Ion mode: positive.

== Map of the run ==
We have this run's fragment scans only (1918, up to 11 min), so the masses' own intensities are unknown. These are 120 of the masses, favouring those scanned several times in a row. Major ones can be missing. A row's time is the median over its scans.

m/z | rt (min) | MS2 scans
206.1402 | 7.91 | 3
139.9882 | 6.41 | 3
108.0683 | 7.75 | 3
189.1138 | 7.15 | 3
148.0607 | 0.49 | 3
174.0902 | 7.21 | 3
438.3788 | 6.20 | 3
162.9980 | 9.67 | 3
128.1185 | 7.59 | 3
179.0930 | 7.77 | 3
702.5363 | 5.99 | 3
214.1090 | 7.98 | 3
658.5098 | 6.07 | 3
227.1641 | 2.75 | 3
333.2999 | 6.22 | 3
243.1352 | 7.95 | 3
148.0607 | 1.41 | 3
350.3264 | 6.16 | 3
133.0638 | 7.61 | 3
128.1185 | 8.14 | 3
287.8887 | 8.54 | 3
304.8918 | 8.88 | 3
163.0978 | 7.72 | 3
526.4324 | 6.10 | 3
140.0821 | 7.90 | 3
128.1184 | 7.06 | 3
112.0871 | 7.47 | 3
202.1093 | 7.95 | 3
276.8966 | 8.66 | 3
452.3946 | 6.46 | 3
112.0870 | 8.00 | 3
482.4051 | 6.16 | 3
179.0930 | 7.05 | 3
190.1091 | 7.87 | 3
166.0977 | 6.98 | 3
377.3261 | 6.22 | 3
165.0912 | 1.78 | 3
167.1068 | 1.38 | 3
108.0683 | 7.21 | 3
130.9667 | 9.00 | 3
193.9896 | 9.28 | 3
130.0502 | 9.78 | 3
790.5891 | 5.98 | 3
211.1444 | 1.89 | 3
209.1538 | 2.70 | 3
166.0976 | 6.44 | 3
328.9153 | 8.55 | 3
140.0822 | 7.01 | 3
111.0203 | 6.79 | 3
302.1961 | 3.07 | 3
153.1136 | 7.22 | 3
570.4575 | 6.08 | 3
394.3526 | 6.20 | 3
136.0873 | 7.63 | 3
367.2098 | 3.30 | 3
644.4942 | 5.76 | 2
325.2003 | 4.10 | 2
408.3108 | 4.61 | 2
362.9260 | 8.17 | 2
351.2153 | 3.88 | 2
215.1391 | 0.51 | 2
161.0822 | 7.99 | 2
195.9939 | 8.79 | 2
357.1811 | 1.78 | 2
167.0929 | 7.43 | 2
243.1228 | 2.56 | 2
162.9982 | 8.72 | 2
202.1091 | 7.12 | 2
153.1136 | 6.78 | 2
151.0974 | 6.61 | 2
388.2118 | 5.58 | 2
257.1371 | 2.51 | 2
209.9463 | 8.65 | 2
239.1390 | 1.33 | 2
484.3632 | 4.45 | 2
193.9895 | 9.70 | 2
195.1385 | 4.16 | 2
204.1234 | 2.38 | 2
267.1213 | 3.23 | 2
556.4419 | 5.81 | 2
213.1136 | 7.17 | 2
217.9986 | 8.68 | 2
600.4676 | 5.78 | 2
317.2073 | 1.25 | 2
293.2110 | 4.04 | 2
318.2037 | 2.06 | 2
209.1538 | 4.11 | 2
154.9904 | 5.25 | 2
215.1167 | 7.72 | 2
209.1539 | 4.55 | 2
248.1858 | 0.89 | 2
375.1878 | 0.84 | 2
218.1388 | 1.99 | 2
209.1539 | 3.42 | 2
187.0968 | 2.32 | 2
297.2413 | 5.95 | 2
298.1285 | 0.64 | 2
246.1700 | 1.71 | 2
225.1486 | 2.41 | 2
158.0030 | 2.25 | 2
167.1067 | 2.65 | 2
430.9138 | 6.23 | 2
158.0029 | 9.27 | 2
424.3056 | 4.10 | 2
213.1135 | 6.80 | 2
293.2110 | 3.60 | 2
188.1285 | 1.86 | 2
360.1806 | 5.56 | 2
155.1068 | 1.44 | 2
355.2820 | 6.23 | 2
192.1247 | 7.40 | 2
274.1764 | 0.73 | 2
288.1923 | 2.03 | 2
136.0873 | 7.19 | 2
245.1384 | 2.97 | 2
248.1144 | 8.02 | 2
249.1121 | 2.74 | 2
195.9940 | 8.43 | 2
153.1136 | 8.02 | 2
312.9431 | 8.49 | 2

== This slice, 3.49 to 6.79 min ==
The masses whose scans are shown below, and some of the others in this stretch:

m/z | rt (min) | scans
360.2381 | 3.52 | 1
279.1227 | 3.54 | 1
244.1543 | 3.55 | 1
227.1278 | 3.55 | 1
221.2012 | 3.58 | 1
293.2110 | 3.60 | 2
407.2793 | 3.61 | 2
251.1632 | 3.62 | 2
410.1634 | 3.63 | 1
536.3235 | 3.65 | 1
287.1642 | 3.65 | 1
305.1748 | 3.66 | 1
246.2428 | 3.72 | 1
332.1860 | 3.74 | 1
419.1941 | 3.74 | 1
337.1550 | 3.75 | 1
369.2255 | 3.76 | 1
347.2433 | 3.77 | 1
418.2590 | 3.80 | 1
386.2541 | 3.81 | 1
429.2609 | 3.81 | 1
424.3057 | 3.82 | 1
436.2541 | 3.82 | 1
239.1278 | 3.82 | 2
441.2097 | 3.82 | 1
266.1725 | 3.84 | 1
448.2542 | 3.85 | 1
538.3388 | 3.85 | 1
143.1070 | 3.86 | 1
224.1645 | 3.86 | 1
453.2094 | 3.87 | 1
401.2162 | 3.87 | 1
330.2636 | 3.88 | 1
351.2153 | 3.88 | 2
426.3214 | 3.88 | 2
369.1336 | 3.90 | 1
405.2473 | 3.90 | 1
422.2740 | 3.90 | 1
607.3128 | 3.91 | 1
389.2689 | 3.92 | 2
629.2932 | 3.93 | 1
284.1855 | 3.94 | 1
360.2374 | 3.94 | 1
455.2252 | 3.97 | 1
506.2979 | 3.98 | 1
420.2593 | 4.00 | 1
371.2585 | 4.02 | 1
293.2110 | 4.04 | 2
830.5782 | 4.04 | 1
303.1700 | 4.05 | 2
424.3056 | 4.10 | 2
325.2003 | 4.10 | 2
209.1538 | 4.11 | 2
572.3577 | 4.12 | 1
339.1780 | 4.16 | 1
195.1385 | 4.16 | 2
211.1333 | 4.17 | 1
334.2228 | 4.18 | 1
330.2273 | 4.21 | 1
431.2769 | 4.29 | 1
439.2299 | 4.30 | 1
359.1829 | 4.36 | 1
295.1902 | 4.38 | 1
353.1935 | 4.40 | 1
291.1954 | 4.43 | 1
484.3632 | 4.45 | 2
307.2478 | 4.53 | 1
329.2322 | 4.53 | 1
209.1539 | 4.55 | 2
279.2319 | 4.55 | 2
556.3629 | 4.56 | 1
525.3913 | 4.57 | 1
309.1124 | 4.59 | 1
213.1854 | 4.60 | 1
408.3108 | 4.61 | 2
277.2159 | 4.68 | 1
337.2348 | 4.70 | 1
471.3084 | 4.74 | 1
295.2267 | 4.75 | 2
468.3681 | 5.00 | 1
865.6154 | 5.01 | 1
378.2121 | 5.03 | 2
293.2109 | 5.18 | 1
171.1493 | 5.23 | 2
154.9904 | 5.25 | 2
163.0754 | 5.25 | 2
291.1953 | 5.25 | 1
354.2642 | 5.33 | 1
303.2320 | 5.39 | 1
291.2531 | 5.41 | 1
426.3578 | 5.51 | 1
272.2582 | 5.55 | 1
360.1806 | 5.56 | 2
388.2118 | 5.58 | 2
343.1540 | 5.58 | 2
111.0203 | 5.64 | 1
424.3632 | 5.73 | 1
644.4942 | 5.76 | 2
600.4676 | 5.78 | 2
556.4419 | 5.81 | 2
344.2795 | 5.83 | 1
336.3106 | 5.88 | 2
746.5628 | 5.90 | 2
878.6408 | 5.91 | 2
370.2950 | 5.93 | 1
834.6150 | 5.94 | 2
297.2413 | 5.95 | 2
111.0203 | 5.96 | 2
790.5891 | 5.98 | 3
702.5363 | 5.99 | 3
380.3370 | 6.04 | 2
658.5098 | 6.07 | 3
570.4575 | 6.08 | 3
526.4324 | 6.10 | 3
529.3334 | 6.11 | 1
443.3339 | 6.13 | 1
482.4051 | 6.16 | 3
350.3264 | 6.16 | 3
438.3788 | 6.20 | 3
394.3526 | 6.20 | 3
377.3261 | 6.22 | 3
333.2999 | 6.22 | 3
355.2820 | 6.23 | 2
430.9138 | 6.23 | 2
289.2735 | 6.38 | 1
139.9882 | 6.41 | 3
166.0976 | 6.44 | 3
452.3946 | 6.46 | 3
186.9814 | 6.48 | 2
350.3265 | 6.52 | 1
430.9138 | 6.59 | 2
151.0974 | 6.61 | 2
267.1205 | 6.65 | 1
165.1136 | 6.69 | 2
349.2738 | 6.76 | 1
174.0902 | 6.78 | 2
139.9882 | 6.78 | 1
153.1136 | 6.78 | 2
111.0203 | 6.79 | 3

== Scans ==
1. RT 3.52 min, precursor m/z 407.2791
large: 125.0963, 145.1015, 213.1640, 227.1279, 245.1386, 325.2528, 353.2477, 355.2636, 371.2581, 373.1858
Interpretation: C24H39O5+; most likely C24H38O5 as [M+H]+. No structure assigned. Estimated probability 0.93.
Annotated peaks:
371.2581: C24H35O3+
353.2477: C24H33O2+
325.2528: C23H33O+
245.1386: C12H21O5+
227.1279: C12H19O4+
213.1640: C16H21+
145.1015: C11H13+
125.0963: C8H13O+

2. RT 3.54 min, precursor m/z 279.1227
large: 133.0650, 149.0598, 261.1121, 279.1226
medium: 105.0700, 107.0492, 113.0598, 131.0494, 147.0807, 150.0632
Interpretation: C15H19O5+; most likely C15H18O5 as [M+H]+. No structure assigned. Estimated probability 0.87.
Candidates for C15H18O5 [M+H]+, with the chance of each:
CC(CC(=O)CC(C)c1ccc(C(=O)O)cc1)C(=O)O (in silico), p=15%
none of these, p=85%
Annotated peaks:
279.1226: C15H19O5+ (precursor)
261.1121: C15H17O4+
149.0598: C9H9O2+
147.0807: C10H11O+
133.0650: C9H9O+
131.0494: C9H7O+
113.0598: C6H9O2+
107.0492: C7H7O+
105.0700: C8H9+

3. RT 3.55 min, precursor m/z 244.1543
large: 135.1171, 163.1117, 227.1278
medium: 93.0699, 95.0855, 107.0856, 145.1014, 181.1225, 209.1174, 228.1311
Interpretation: Ion formula C12H22NO4+; adduct and structure open. Estimated probability 1.00.
Annotated peaks:
227.1278: C12H19O4+
209.1174: C12H17O3+
181.1225: C11H17O2+
163.1117: C11H15O+
145.1014: C11H13+
135.1171: C10H15+
107.0856: C8H11+
95.0855: C7H11+
93.0699: C7H9+

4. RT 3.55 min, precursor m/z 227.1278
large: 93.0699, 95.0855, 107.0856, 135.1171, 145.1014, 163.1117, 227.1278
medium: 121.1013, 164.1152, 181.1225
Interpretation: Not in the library, but it fragments like Dodecanedioic acid (O=C(O)CCCCCCCCCCC(=O)O) offset by -4.0313 = -H4. 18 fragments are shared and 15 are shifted. So [M+H]+ of C12H18O4. The link is tentative.
Annotated peaks:
227.1278: C12H19O4+ (precursor)
181.1225: C11H17O2+
163.1117: C11H15O+
145.1014: C11H13+
135.1171: C10H15+
121.1013: C9H13+
107.0856: C8H11+
95.0855: C7H11+
93.0699: C7H9+

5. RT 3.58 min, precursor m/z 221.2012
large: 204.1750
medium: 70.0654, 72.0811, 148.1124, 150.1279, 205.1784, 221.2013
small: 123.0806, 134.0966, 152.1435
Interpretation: C14H25N2+; most likely C14H24N2 as [M+H]+. No structure assigned. Estimated probability 0.92.
Annotated peaks:
221.2013: C14H25N2+ (precursor)
204.1750: C14H22N+
150.1279: C10H16N+
148.1124: C10H14N+
72.0811: C4H10N+
70.0654: C4H8N+

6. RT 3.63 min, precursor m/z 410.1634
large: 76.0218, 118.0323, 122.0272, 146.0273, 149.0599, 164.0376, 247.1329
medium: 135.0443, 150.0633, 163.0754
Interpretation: C20H28NO6S+; most likely C20H27NO6S as [M+H]+. No structure assigned. Estimated probability 0.92.
Annotated peaks:
247.1329: C15H19O3+
164.0376: C5H10NO3S+
163.0754: C10H11O2+
149.0599: C9H9O2+
146.0273: C5H8NO2S+
135.0443: C8H7O2+
122.0272: C3H8NO2S+
118.0323: C4H8NOS+
76.0218: C2H6NS+

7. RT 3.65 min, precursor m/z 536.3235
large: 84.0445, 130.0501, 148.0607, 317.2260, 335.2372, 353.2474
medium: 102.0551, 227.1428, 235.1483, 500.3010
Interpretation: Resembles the [M+H]+ spectrum of Glu-aMCA (CC(CCC(=O)NC(CCC(=O)O)C(=O)O)C1CCC2C3C(O)C(O)C4CC(O)CCC4(C)C3CCC12C, m/z 538.3374); the precursor differs by -H2. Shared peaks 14, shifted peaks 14. That gives C29H45NO8 ([M+H]+). The scaffold is a hypothesis.
Annotated peaks:
500.3010: C29H42NO6+
353.2474: C24H33O2+
235.1483: C18H19+
227.1428: C16H19O+
148.0607: C5H10NO4+
130.0501: C5H8NO3+
102.0551: C4H8NO2+
84.0445: C4H6NO+

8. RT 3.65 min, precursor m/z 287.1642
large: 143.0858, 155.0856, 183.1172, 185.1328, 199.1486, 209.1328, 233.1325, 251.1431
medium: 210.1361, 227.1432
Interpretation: Ion formula C18H23O3+; adduct and structure open. Estimated probability 1.00.
Annotated peaks:
251.1431: C18H19O+
233.1325: C18H17+
227.1432: C16H19O+
209.1328: C16H17+
199.1486: C15H19+
185.1328: C14H17+
183.1172: C14H15+
155.0856: C12H11+
143.0858: C11H11+

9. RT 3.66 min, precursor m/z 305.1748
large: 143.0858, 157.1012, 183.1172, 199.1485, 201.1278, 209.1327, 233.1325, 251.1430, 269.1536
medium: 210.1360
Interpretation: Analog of Compactin diol lactone (CC1C=CC2=CCCC(O)C2C1CCC1CC(O)CC(=O)O1); mass difference -2.0157, -H2. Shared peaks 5, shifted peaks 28. Ion C18H25O4+, neutral C18H24O4. Treat the relationship as a lead only.
Annotated peaks:
269.1536: C18H21O2+
251.1430: C18H19O+
233.1325: C18H17+
209.1327: C16H17+
201.1278: C14H17O+
199.1485: C15H19+
183.1172: C14H15+
157.1012: C12H13+
143.0858: C11H11+

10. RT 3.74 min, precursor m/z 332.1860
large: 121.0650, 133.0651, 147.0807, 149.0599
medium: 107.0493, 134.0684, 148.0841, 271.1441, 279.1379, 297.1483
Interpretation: C19H26NO4+; most likely C19H22O4 as [M+NH4]+. No structure assigned. Estimated probability 0.99.
Annotated peaks:
297.1483: C19H21O3+
279.1379: C19H19O2+
149.0599: C9H9O2+
147.0807: C10H11O+
133.0651: C9H9O+
121.0650: C8H9O+
107.0493: C7H7O+

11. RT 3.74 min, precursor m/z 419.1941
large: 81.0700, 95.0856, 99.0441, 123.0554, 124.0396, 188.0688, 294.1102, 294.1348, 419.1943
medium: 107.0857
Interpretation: Ion formula probably C23H28N2NaO4+. Another ion of the same compound would help confirm this. Estimated probability 0.72.
Annotated peaks:
419.1943: C23H28N2NaO4+ (precursor)
294.1348: C16H19N2NaO2+•
294.1102: C16H17NNaO3+
188.0688: C9H11NNaO2+
124.0396: C6H6NO2+
123.0554: C6H7N2O+
107.0857: C8H11+
99.0441: C5H7O2+
95.0856: C7H11+
81.0700: C6H9+

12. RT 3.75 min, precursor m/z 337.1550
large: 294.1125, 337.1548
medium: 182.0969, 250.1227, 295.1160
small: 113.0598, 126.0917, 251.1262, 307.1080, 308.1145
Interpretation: C20H21N2O3+; most likely C20H20N2O3 as [M+H]+. No structure assigned. Estimated probability 0.85.
Annotated peaks:
337.1548: C20H21N2O3+ (precursor)
307.1080: C18H15N2O3+
294.1125: C18H16NO3+
250.1227: C17H16NO+
182.0969: C13H12N+
126.0917: C7H12NO+
113.0598: C6H9O2+

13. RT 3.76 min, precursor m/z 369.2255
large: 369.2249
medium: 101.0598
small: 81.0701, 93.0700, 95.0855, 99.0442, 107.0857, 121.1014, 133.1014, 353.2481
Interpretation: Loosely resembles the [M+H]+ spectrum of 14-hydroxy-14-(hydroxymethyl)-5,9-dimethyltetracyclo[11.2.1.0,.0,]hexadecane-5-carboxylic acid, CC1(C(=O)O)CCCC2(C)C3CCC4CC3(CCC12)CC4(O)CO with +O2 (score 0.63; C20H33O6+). Fragments with one fitting formula: 133.1014 C10H13+, 121.1014 C9H13+, 107.0857 C8H11+, 101.0598 C5H9O2+, 99.0442 C5H7O2+, 95.0855 C7H11+, 93.0700 C7H9+, 81.0701 C6H9+.

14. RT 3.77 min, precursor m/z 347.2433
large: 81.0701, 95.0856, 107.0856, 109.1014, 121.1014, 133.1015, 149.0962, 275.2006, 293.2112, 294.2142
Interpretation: C18H35O6+; most likely C18H34O6 as [M+H]+. No structure assigned. Estimated probability 0.99.
Annotated peaks:
293.2112: C18H29O3+
275.2006: C18H27O2+
149.0962: C10H13O+
133.1015: C10H13+
121.1014: C9H13+
109.1014: C8H13+
107.0856: C8H11+
95.0856: C7H11+
81.0701: C6H9+

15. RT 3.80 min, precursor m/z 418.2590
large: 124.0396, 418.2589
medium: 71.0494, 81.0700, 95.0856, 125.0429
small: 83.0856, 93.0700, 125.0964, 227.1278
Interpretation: Level 4: C24H36NO5+.
Annotated peaks:
418.2589: C24H36NO5+ (precursor)
227.1278: C12H19O4+
125.0964: C8H13O+
124.0396: C6H6NO2+
95.0856: C7H11+
93.0700: C7H9+
83.0856: C6H11+
81.0700: C6H9+
71.0494: C4H7O+

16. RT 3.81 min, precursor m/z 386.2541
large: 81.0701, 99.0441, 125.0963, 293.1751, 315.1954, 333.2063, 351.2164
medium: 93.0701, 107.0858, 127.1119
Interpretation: Ion formula probably C20H36NO6+. Estimated probability 0.85.
Annotated peaks:
351.2164: C20H31O5+
333.2063: C20H29O4+
315.1954: C20H27O3+
293.1751: C17H25O4+
127.1119: C8H15O+
125.0963: C8H13O+
107.0858: C8H11+
99.0441: C5H7O2+
93.0701: C7H9+
81.0701: C6H9+

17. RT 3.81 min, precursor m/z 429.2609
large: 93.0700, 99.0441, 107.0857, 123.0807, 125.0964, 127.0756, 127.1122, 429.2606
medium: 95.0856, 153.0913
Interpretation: [M+Na]+ of C24H38O5; a weak lead is 3-alpha-7-beta-12-keto, CC(CCC(=O)O)C1CCC2C3C(O)CC4CC(O)CCC4(C)C3CC(=O)C12C or something close to it. Another ion of the same compound would help confirm this. Estimated probability 0.60.
Annotated peaks:
429.2606: C24H38NaO5+ (precursor)
153.0913: C9H13O2+
127.1122: C8H15O+
127.0756: C7H11O2+
125.0964: C8H13O+
123.0807: C8H11O+
107.0857: C8H11+
99.0441: C5H7O2+
95.0856: C7H11+
93.0700: C7H9+

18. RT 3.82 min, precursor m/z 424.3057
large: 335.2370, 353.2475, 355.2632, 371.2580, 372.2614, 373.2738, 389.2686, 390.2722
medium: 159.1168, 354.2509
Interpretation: Comes out with scan 17, and together they fit one molecule, C24H38O5, as [M+Na]+ there and [M+NH4]+ here. [M+NH4]+ of C24H38O5; a weak lead is 3-alpha-7-beta-12-keto, CC(CCC(=O)O)C1CCC2C3C(O)CC4CC(O)CCC4(C)C3CC(=O)C12C or something close to it. Estimated probability 0.65.
Candidates for C24H38O5 [M+NH4]+, with the chance of each:
3-alpha-7-beta-12-keto, CC(CCC(=O)O)C1CCC2C3C(O)CC4CC(O)CCC4(C)C3CC(=O)C12C, p=16%
CC(CCC(=O)O)C1CCC2C3C(O)C(=O)C4CC(O)CCC4(C)C3CCC12C, p=8%
CC(CCC(=O)O)C1CCC2C3CCC4CC(O)CCC4(C)C3CC(=O)OC12C, p=6%
CC(CCC(=O)O)C1CCC2C3C(O)CC4CC(O)CCC4(C)C3C(=O)CC12C, p=4%
3alpha,12beta-Dihydroxy-11-oxo-5beta-cholan-24-oic Acid, CC(CCC(=O)O)C1CCC2C3CCC4CC(O)CCC4(C)C3C(=O)C(O)C12C, p=4%
none of these, p=62%
Annotated peaks:
389.2686: C24H37O4+
371.2580: C24H35O3+
353.2475: C24H33O2+
335.2370: C24H31O+
159.1168: C12H15+

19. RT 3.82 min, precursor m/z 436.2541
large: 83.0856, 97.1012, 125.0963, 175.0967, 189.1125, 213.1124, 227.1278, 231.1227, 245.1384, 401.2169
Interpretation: Ion formula probably C20H38NO9+.
Annotated peaks:
401.2169: C20H33O8+
245.1384: C12H21O5+
231.1227: C11H19O5+
227.1278: C12H19O4+
213.1124: C11H17O4+
189.1125: C9H17O4+
175.0967: C8H15O4+
125.0963: C8H13O+
97.1012: C7H13+
83.0856: C6H11+

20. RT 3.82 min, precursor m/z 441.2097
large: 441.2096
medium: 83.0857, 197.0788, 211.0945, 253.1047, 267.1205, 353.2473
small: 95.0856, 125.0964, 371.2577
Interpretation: Ion formula probably C20H34NaO9+.
Annotated peaks:
441.2096: C20H34NaO9+ (precursor)
267.1205: C12H20NaO5+
253.1047: C11H18NaO5+
211.0945: C9H16NaO4+
197.0788: C8H14NaO4+
125.0964: C8H13O+
95.0856: C7H11+
83.0857: C6H11+

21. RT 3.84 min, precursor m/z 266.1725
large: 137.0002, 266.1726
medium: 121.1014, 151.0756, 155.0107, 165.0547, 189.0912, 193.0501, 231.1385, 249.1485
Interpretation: Not annotated.

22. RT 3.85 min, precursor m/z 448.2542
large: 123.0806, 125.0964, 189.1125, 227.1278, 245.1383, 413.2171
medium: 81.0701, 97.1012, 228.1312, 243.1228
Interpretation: Ion formula probably C21H38NO9+.
Annotated peaks:
413.2171: C21H33O8+
245.1383: C12H21O5+
243.1228: C12H19O5+
227.1278: C12H19O4+
189.1125: C9H17O4+
125.0964: C8H13O+
123.0806: C8H11O+
97.1012: C7H13+
81.0701: C6H9+

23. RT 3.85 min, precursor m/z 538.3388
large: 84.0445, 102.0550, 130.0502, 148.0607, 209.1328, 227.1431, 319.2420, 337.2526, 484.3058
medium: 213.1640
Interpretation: Level 2: Glu-CA | C29H47NO8 | [M+H]+ | C1(O)CCC2(C)C(C1)CC(O)C1C2CC(O)C2(C)C(C(C)CCC(=O)NC(CCC(=O)O)C(=O)O)CCC12 Could also be Glu-aMCA (CC(CCC(=O)NC(CCC(=O)O)C(=O)O)C1CCC2C3C(O)C(O)C4CC(O)CCC4(C)C3CCC12C).
Annotated peaks:
484.3058: C29H42NO5+
227.1431: C16H19O+
213.1640: C16H21+
209.1328: C16H17+
148.0607: C5H10NO4+
130.0502: C5H8NO3+
102.0550: C4H8NO2+
84.0445: C4H6NO+

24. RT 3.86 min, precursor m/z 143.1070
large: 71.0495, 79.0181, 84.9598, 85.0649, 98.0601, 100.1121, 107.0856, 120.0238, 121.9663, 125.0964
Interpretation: Neutral losses: H2O to 125.0964, 2 H2O to 107.0856. Fragments with one fitting formula: 125.0964 C8H13O+, 98.0601 C5H8NO+, 85.0649 C5H9O+, 71.0495 C4H7O+.

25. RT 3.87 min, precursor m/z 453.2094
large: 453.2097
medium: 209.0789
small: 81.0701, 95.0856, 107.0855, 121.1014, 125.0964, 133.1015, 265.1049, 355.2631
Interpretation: C21H34NaO9+; most likely C21H34O9 as [M+Na]+. No structure assigned. Estimated probability 0.93.
Annotated peaks:
453.2097: C21H34NaO9+ (precursor)
265.1049: C12H18NaO5+
209.0789: C9H14NaO4+
133.1015: C10H13+
125.0964: C8H13O+
121.1014: C9H13+
107.0855: C8H11+
95.0856: C7H11+
81.0701: C6H9+

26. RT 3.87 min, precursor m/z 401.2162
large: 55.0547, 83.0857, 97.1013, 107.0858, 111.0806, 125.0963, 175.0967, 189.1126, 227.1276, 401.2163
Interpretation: Ion formula probably C20H33O8+. Estimated probability 0.70.
Annotated peaks:
401.2163: C20H33O8+ (precursor)
227.1276: C12H19O4+
189.1126: C9H17O4+
175.0967: C8H15O4+
125.0963: C8H13O+
111.0806: C7H11O+
107.0858: C8H11+
97.1013: C7H13+
83.0857: C6H11+
55.0547: C4H7+

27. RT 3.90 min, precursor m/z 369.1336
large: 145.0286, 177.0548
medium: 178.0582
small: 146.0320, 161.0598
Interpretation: Tentatively curcumin, COc1cc(C=CC(=O)CC(=O)C=Cc2ccc(O)c(OC)c2)ccc1O (C21H20O6, [M+H]+). Estimated probability 0.69.
Candidates for C21H20O6 [M+H]+, with the chance of each:
curcumin, COc1cc(C=CC(=O)CC(=O)C=Cc2ccc(O)c(OC)c2)ccc1O, p=69%
COc1ccc(C=CC(=O)CC(=O)C=Cc2cccc(O)c2OC)cc1O, p=3%
none of these, p=28%
Annotated peaks:
177.0548: C10H9O3+
145.0286: C9H5O2+

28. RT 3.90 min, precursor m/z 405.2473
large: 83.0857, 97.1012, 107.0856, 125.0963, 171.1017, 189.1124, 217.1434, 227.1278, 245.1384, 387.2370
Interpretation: Ion formula probably C20H37O8+.
Annotated peaks:
387.2370: C20H35O7+
245.1384: C12H21O5+
227.1278: C12H19O4+
217.1434: C11H21O4+
189.1124: C9H17O4+
171.1017: C9H15O3+
125.0963: C8H13O+
107.0856: C8H11+
97.1012: C7H13+
83.0857: C6H11+

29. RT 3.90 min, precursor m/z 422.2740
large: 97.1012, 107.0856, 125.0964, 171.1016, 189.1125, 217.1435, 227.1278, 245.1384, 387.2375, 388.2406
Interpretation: Ion formula probably C20H40NO8+.
Annotated peaks:
387.2375: C20H35O7+
245.1384: C12H21O5+
227.1278: C12H19O4+
217.1435: C11H21O4+
189.1125: C9H17O4+
171.1016: C9H15O3+
125.0964: C8H13O+
107.0856: C8H11+
97.1012: C7H13+

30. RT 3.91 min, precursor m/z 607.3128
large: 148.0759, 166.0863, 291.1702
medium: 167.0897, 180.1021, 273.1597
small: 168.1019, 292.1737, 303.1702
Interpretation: Ion formula probably C33H43N4O7+. Estimated probability 0.88. Likely class: Tetrapyrroles and derivatives.
Annotated peaks:
291.1702: C16H23N2O3+
273.1597: C16H21N2O2+
180.1021: C10H14NO2+
166.0863: C9H12NO2+
148.0759: C9H10NO+

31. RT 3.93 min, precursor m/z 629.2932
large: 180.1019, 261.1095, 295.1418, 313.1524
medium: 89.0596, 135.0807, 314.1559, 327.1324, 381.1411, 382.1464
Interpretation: Ion formula probably C33H42N4NaO7+. Estimated probability 0.85. Likely class: Tetrapyrroles and derivatives. Another ion of the same compound would help confirm this.
Annotated peaks:
382.1464: C14H23N4NaO7+•
327.1324: C16H20N2NaO4+
313.1524: C16H22N2NaO3+
295.1418: C16H20N2NaO2+
180.1019: C10H14NO2+
135.0807: C9H11O+

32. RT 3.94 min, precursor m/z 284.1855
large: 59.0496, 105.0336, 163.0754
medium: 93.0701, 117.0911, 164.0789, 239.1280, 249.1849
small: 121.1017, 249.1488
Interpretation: Ion formula probably C15H26NO4+. Much of the strong signal is not assigned to this ion.

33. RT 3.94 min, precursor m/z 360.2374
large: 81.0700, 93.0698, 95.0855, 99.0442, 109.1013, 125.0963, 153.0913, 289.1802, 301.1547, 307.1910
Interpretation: Ion formula C18H34NO6+; adduct and structure open. Estimated probability 0.99.
Annotated peaks:
307.1910: C18H27O4+
289.1802: C18H25O3+
153.0913: C9H13O2+
125.0963: C8H13O+
109.1013: C8H13+
99.0442: C5H7O2+
95.0855: C7H11+
93.0698: C7H9+
81.0700: C6H9+

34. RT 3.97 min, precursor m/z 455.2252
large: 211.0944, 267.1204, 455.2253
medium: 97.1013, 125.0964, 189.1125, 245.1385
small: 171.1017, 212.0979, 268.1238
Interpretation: Ion formula probably C21H36NaO9+.
Annotated peaks:
455.2253: C21H36NaO9+ (precursor)
267.1204: C12H20NaO5+
245.1385: C12H21O5+
211.0944: C9H16NaO4+
189.1125: C9H17O4+
171.1017: C9H15O3+
125.0964: C8H13O+
97.1013: C7H13+

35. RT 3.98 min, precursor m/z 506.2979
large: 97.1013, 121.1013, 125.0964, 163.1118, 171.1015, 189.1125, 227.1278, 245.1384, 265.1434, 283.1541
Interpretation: Ion formula probably C24H44NO10+. Estimated probability 0.81.
Annotated peaks:
283.1541: C15H23O5+
265.1434: C15H21O4+
245.1384: C12H21O5+
227.1278: C12H19O4+
189.1125: C9H17O4+
171.1015: C9H15O3+
163.1118: C11H15O+
125.0964: C8H13O+
121.1013: C9H13+
97.1013: C7H13+

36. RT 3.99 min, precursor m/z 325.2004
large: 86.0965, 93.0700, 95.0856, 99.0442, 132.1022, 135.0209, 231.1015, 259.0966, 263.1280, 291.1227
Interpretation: Probably not a sample metabolite as such: calcium adduct ion, CaC12H33N2O5+. Estimated probability 0.51.

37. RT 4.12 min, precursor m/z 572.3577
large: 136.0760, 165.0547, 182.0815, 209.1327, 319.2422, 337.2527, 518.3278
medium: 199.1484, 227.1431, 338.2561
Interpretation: Level 2: Tyr-CA | C33H49NO7 | [M+H]+ | CC12CCC(O)CC1CC(O)C1C2CC(O)C2(C)C(C(C)CCC(=O)NC(Cc3ccc(O)cc3)C(=O)O)CCC12 The spectrum does not separate it from Tyr-aMCA (CC(CCC(=O)NC(Cc1ccc(O)cc1)C(=O)O)C1CCC2C3C(O)C(O)C4CC(O)CCC4(C)C3CCC12C).
Annotated peaks:
518.3278: C33H44NO4+
337.2527: C24H33O+
319.2422: C24H31+
227.1431: C16H19O+
209.1327: C16H17+
199.1484: C15H19+
182.0815: C9H12NO3+
165.0547: C9H9O3+
136.0760: C8H10NO+

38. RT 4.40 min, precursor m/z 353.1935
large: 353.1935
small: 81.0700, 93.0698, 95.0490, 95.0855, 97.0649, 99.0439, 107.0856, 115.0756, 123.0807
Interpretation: C17H30NaO6+; most likely C17H30O6 as [M+Na]+. No structure assigned. Another ion of the same compound would help confirm this. Estimated probability 0.91.
Annotated peaks:
353.1935: C17H30NaO6+ (precursor)
123.0807: C8H11O+
115.0756: C6H11O2+
107.0856: C8H11+
99.0439: C5H7O2+
97.0649: C6H9O+
95.0855: C7H11+
95.0490: C6H7O+
93.0698: C7H9+
81.0700: C6H9+

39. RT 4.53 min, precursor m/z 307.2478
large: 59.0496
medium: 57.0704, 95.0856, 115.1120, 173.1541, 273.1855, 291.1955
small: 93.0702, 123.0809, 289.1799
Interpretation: C16H35O5+; most likely C16H34O5 as [M+H]+. No structure assigned. Estimated probability 0.92.
Annotated peaks:
173.1541: C10H21O2+
123.0809: C8H11O+
115.1120: C7H15O+
95.0856: C7H11+
93.0702: C7H9+
59.0496: C3H7O+
57.0704: C4H9+

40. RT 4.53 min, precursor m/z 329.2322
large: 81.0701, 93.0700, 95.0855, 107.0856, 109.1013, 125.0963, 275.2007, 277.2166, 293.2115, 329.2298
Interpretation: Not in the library, but it fragments like FA 18:2;O offset by +31.9898 = +O2. 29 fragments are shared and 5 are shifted. That gives C18H32O5 ([M+H]+). The scaffold is a hypothesis.
Annotated peaks:
329.2298: C18H33O5+ (precursor)
293.2115: C18H29O3+
275.2007: C18H27O2+
125.0963: C8H13O+
109.1013: C8H13+
107.0856: C8H11+
95.0855: C7H11+
93.0700: C7H9+
81.0701: C6H9+

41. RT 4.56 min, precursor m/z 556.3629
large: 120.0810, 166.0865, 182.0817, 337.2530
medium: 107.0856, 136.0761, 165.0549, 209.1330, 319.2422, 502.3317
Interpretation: Tentative: Phe-CA (C33H49NO6, [M+H]+), CC(CCC(=O)NC(Cc1ccccc1)C(=O)O)C1CCC2C3C(O)CC4CC(O)CCC4(C)C3CC(O)C12C, or a close isomer. Could also be Phe-gMCA (CC(CCC(=O)NC(Cc1ccccc1)C(=O)O)C1CCC2C3C(O)C(O)C4CC(O)CCC4(C)C3CCC12C).
Annotated peaks:
502.3317: C33H44NO3+
337.2530: C24H33O+
319.2422: C24H31+
209.1330: C16H17+
166.0865: C9H12NO2+
120.0810: C8H10N+
107.0856: C8H11+

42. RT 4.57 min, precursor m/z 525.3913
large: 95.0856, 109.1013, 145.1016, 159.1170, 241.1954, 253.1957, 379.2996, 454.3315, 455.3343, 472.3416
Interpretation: Ion formula probably C29H53N2O6+. Another ion of the same compound would help confirm this. Estimated probability 0.59.
Annotated peaks:
472.3416: C29H46NO4+
454.3315: C29H44NO3+
379.2996: C27H39O+
253.1957: C19H25+
241.1954: C18H25+
159.1170: C12H15+
145.1016: C11H13+
109.1013: C8H13+
95.0856: C7H11+

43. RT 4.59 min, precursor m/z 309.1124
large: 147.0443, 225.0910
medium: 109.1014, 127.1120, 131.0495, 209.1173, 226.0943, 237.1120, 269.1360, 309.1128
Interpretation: C19H17O4+; most likely C19H16O4 as [M+H]+. No structure assigned. Estimated probability 0.93.
Candidates for C19H16O4 [M+H]+, with the chance of each:
Bisdemethoxycurcumin, O=C(C=Cc1ccc(O)cc1)CC(=O)C=Cc1ccc(O)cc1, p=22%
5-hydroxy-1,7-bis(2-hydroxyphenyl)hepta-1,4,6-trien-3-one, O=C(C=Cc1ccccc1O)C=C(O)C=Cc1ccccc1O, p=5%
none of these, p=73%
Annotated peaks:
309.1128: C19H17O4+ (precursor)
225.0910: C15H13O2+
147.0443: C9H7O2+
131.0495: C9H7O+

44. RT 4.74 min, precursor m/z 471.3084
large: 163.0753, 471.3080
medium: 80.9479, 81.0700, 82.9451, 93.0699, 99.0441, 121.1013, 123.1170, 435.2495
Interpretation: Ion formula C27H44NaO5+; adduct and structure open. Estimated probability 0.96. Likely class: Steroids and steroid derivatives. Another ion of the same compound would help confirm this.
Annotated peaks:
471.3080: C27H44NaO5+ (precursor)
163.0753: C10H11O2+
123.1170: C9H15+
121.1013: C9H13+
99.0441: C5H7O2+
93.0699: C7H9+
81.0700: C6H9+

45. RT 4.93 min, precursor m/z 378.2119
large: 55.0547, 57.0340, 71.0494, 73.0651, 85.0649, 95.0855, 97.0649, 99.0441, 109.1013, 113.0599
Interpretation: Ion formula C17H32NO8+; adduct and structure open. Estimated probability 0.91.
Candidates for C17H28O8 [M+NH4]+, with the chance of each:
C(OCC(COCC1CO1)(COCC1CO1)COCC1CO1)C1CO1, p=12%
none of these, p=88%
Annotated peaks:
113.0599: C6H9O2+
109.1013: C8H13+
99.0441: C5H7O2+
97.0649: C6H9O+
95.0855: C7H11+
85.0649: C5H9O+
73.0651: C4H9O+
71.0494: C4H7O+
57.0340: C3H5O+
55.0547: C4H7+

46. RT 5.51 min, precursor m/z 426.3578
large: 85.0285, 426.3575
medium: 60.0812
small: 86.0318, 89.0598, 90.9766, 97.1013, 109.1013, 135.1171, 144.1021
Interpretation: Ion formula C25H48NO4+; adduct and structure open. Estimated probability 1.00.
Annotated peaks:
426.3575: C25H48NO4+ (precursor)
85.0285: C4H5O2+
60.0812: C3H10N+

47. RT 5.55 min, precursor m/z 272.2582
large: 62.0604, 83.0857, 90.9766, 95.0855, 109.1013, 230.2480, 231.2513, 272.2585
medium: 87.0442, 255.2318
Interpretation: Lipid: NAE 14:0 (C16H33NO2, [M+H]+). The spectrum gives chain length, not branching or attachment site.
Annotated peaks:
272.2585: C16H34NO2+ (precursor)
255.2318: C16H31O2+
230.2480: C14H32NO+
109.1013: C8H13+
95.0855: C7H11+
87.0442: C4H7O2+
83.0857: C6H11+
62.0604: C2H8NO+

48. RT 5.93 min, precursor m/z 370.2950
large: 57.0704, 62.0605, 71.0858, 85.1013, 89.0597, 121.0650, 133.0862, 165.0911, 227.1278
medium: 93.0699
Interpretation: Ion formula C21H40NO4+; adduct and structure open. Estimated probability 1.00. Likely class: Phenol ethers.
Annotated peaks:
227.1278: C12H19O4+
165.0911: C10H13O2+
121.0650: C8H9O+
93.0699: C7H9+
85.1013: C6H13+
71.0858: C5H11+
57.0704: C4H9+

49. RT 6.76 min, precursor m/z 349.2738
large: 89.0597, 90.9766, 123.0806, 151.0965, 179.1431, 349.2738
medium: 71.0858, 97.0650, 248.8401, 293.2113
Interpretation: [M+H]+ of C22H36O3; a weak lead is 12,15-Epoxy-13,14-dimethyleicosa-10,12,14-trienoic acid, CCCCCc1oc(C=CCCCCCCCCC(=O)O)c(C)c1C or something close to it. This scan alone may not settle the call. Estimated probability 0.64.
Annotated peaks:
349.2738: C22H37O3+ (precursor)
293.2113: C18H29O3+
179.1431: C12H19O+
123.0806: C8H11O+
97.0650: C6H9O+
71.0858: C5H11+

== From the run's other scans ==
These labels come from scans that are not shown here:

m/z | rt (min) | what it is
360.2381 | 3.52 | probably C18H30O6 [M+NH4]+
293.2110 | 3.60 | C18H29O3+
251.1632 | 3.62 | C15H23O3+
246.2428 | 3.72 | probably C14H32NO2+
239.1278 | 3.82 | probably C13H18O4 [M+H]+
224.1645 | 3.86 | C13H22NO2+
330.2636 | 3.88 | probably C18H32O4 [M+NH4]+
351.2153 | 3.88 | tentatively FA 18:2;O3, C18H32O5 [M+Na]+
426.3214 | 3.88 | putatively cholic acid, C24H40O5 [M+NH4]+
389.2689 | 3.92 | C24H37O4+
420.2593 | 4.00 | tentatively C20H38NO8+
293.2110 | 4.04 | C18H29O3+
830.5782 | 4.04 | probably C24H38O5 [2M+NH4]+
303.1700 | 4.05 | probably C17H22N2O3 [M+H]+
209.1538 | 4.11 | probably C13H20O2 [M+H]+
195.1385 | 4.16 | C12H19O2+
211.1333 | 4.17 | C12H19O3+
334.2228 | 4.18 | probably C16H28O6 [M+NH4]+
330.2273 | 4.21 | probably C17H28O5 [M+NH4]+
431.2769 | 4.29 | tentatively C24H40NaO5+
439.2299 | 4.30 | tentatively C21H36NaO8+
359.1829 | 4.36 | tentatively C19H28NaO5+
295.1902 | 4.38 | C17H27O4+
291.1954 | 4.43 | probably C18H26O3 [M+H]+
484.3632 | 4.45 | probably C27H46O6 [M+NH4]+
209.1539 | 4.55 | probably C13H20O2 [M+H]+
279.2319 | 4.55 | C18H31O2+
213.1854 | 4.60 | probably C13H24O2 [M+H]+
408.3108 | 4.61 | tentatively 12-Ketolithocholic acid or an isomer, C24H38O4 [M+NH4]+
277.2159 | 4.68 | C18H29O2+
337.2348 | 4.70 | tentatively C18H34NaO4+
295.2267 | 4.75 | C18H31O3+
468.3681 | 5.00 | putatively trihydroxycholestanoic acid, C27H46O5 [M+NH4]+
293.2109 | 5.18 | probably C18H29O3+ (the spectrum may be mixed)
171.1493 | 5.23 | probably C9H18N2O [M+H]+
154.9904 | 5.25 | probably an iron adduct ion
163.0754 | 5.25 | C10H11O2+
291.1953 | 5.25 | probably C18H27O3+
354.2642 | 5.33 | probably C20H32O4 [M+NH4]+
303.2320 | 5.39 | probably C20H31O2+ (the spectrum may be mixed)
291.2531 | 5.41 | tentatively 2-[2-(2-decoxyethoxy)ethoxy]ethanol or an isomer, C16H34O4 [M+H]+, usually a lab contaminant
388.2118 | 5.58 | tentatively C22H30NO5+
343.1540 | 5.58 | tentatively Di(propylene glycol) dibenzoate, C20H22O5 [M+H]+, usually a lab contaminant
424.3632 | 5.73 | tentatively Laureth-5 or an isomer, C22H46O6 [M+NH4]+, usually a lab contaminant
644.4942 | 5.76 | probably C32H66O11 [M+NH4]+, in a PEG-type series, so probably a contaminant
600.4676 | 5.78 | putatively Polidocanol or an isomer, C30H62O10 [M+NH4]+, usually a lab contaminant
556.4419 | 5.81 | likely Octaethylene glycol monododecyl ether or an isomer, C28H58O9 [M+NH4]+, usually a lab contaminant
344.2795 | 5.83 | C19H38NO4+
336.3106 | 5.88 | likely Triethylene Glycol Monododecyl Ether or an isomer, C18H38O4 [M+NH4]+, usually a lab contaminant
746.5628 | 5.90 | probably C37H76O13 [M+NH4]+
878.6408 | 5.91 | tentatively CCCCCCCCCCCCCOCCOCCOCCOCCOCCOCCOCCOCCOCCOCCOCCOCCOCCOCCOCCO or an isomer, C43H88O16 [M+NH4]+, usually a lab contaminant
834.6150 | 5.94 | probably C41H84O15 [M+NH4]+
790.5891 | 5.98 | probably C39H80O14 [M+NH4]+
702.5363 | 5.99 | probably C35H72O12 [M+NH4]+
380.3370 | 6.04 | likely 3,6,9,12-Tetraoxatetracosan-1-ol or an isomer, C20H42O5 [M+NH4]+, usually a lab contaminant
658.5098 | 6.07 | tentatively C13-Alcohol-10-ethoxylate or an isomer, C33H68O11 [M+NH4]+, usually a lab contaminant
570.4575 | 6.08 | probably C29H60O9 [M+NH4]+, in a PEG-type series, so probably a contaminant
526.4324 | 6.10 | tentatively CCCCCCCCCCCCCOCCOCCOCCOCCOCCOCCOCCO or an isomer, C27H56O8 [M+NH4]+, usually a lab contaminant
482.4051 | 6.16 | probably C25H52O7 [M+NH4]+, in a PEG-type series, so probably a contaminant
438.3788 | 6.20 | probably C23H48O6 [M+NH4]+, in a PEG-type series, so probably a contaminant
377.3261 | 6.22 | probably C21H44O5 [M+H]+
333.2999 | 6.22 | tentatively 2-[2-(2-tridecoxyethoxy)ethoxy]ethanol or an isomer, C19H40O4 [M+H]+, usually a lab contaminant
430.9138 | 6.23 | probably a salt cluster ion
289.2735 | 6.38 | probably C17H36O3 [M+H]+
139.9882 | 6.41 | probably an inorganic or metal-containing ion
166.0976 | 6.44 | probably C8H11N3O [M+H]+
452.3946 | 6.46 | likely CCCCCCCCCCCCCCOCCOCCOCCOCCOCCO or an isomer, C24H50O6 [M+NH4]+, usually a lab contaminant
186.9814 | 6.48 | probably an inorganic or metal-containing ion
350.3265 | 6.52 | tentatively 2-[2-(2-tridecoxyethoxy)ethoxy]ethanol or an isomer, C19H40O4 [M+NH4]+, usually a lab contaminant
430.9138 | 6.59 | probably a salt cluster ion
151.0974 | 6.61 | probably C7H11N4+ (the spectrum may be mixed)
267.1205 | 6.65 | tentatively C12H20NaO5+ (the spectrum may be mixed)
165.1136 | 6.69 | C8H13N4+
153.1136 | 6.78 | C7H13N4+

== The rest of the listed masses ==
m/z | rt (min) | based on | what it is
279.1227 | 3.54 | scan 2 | probably C15H18O5 [M+H]+
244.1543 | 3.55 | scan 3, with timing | probably [M+NH4]+ of the molecule that gives 227.1278 (C12H18O4)
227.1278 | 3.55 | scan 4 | probably C12H18O4 [M+H]+
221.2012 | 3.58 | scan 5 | probably C14H24N2 [M+H]+
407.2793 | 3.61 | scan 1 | probably C24H38O5 [M+H]+
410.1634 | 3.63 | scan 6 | probably C20H27NO6S [M+H]+
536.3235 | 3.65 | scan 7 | probably C29H45NO8 [M+H]+
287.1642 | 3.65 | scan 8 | C18H23O3+
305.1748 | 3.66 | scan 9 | C18H25O4+
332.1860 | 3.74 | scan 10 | probably C19H22O4 [M+NH4]+
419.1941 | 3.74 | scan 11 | tentatively C23H28N2NaO4+
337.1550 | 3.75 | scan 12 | probably C20H20N2O3 [M+H]+
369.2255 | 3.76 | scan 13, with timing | probably [M+Na]+ of the molecule that gives 347.2433 (C18H34O6)
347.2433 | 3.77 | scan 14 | probably C18H34O6 [M+H]+
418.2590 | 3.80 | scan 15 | C24H36NO5+
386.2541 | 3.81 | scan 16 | tentatively C20H36NO6+
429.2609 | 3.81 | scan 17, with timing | probably [M+Na]+ of the molecule that gives 424.3057 (tentatively 3-alpha-7-beta-12-keto or an isomer)
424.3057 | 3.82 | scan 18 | tentatively 3-alpha-7-beta-12-keto or an isomer, C24H38O5 [M+NH4]+
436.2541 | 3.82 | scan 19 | tentatively C20H38NO9+
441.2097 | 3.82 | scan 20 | tentatively C20H34NaO9+
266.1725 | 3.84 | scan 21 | not assigned
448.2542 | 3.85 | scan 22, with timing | probably [M+NH4]+ of the molecule that gives 453.2094 (C21H34O9)
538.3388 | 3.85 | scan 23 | putatively Glu-CA or an isomer, C29H47NO8 [M+H]+
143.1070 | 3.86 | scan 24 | not assigned
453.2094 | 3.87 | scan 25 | probably C21H34O9 [M+Na]+
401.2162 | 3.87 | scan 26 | tentatively C20H33O8+
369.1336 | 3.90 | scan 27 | tentatively curcumin, C21H20O6 [M+H]+
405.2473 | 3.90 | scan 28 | tentatively C20H37O8+
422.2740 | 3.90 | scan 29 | tentatively C20H40NO8+
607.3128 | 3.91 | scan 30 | tentatively C33H43N4O7+
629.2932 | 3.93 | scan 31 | tentatively C33H42N4NaO7+
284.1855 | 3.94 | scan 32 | tentatively C15H26NO4+ (the spectrum may be mixed)
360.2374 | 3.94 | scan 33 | C18H34NO6+
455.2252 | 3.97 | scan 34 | tentatively C21H36NaO9+
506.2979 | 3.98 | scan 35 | tentatively C24H44NO10+
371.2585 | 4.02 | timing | probably [M+H-2H2O]+ of the molecule that gives 830.5782 (C24H38O5)
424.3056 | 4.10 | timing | probably [M+NH4]+ of the molecule that gives 830.5782 (C24H38O5)
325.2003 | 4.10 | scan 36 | probably a calcium adduct ion
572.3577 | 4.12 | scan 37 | putatively Tyr-CA or an isomer, C33H49NO7 [M+H]+
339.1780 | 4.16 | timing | probably [M+Na]+ of the molecule that gives 334.2228 (C16H28O6)
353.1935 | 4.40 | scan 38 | probably C17H30O6 [M+Na]+
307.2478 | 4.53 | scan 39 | probably C16H34O5 [M+H]+
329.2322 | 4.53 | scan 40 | probably C18H32O5 [M+H]+
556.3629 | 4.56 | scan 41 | tentatively Phe-CA or an isomer, C33H49NO6 [M+H]+
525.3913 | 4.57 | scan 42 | tentatively C29H53N2O6+
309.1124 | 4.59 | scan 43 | probably C19H16O4 [M+H]+
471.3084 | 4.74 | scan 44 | probably C27H44NaO5+
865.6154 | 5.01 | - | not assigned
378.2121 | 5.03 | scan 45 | C17H32NO8+
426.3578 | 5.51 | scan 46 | C25H48NO4+
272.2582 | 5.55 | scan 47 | NAE 14:0, C16H33NO2 [M+H]+
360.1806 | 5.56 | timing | probably [M+NH4]+ of the molecule that gives 343.1540 (tentatively Di(propylene glycol) dibenzoate), usually a lab contaminant
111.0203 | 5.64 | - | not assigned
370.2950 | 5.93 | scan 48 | C21H40NO4+
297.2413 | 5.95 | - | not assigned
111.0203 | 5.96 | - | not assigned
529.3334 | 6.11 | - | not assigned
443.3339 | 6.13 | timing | probably [M+Na]+ of the molecule that gives 438.3788 (C23H48O6), in a PEG-type series, so probably a contaminant
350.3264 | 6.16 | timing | probably [M+NH4]+ of the molecule that gives 333.2999 (tentatively 2-[2-(2-tridecoxyethoxy)ethoxy]ethanol or an isomer), usually a lab contaminant
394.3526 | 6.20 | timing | probably [M+NH4]+ of the molecule that gives 377.3261 (C21H44O5)
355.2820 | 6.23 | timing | probably [M+Na]+ of the molecule that gives 333.2999 (tentatively 2-[2-(2-tridecoxyethoxy)ethoxy]ethanol or an isomer), usually a lab contaminant
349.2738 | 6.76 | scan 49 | tentatively 12,15-Epoxy-13,14-dimethyleicosa-10,12,14-trienoic acid or an isomer, C22H36O3 [M+H]+
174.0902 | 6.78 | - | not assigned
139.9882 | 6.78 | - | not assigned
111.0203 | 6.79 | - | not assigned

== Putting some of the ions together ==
- At 3.55 min, 2 masses probably come from one molecule, C12H18O4: 227.1278 [M+H]+ and 244.1543 [M+NH4]+.
- At 3.77 min, 2 masses probably come from one molecule, C18H34O6: 347.2433 [M+H]+ and 369.2255 [M+Na]+.
- At 3.82 min, 2 masses probably come from one molecule, tentatively 3-alpha-7-beta-12-keto or an isomer (C24H38O5): 424.3057 [M+NH4]+ and 429.2609 [M+Na]+.
- At 3.87 min, 2 masses probably come from one molecule, C21H34O9: 453.2094 [M+Na]+ and 448.2542 [M+NH4]+.
- At 4.04 min, 3 masses probably come from one molecule, C24H38O5: 830.5782 [2M+NH4]+, 424.3056 [M+NH4]+ and 371.2585 [M+H-2H2O]+.
- At 4.18 min, 2 masses probably come from one molecule, C16H28O6: 334.2228 [M+NH4]+ and 339.1780 [M+Na]+.
- At 5.58 min, 2 masses probably come from one molecule, tentatively Di(propylene glycol) dibenzoate (C20H22O5), usually a lab contaminant: 343.1540 [M+H]+ and 360.1806 [M+NH4]+.
- At 6.20 min, 2 masses probably come from one molecule, C23H48O6, in a PEG-type series, so probably a contaminant: 438.3788 [M+NH4]+ and 443.3339 [M+Na]+.
- At 6.22 min, 2 masses probably come from one molecule, C21H44O5: 377.3261 [M+H]+ and 394.3526 [M+NH4]+.
- At 6.22 min, 3 masses probably come from one molecule, tentatively 2-[2-(2-tridecoxyethoxy)ethoxy]ethanol or an isomer (C19H40O4), usually a lab contaminant: 333.2999 [M+H]+, 355.2820 [M+Na]+ and 350.3264 [M+NH4]+.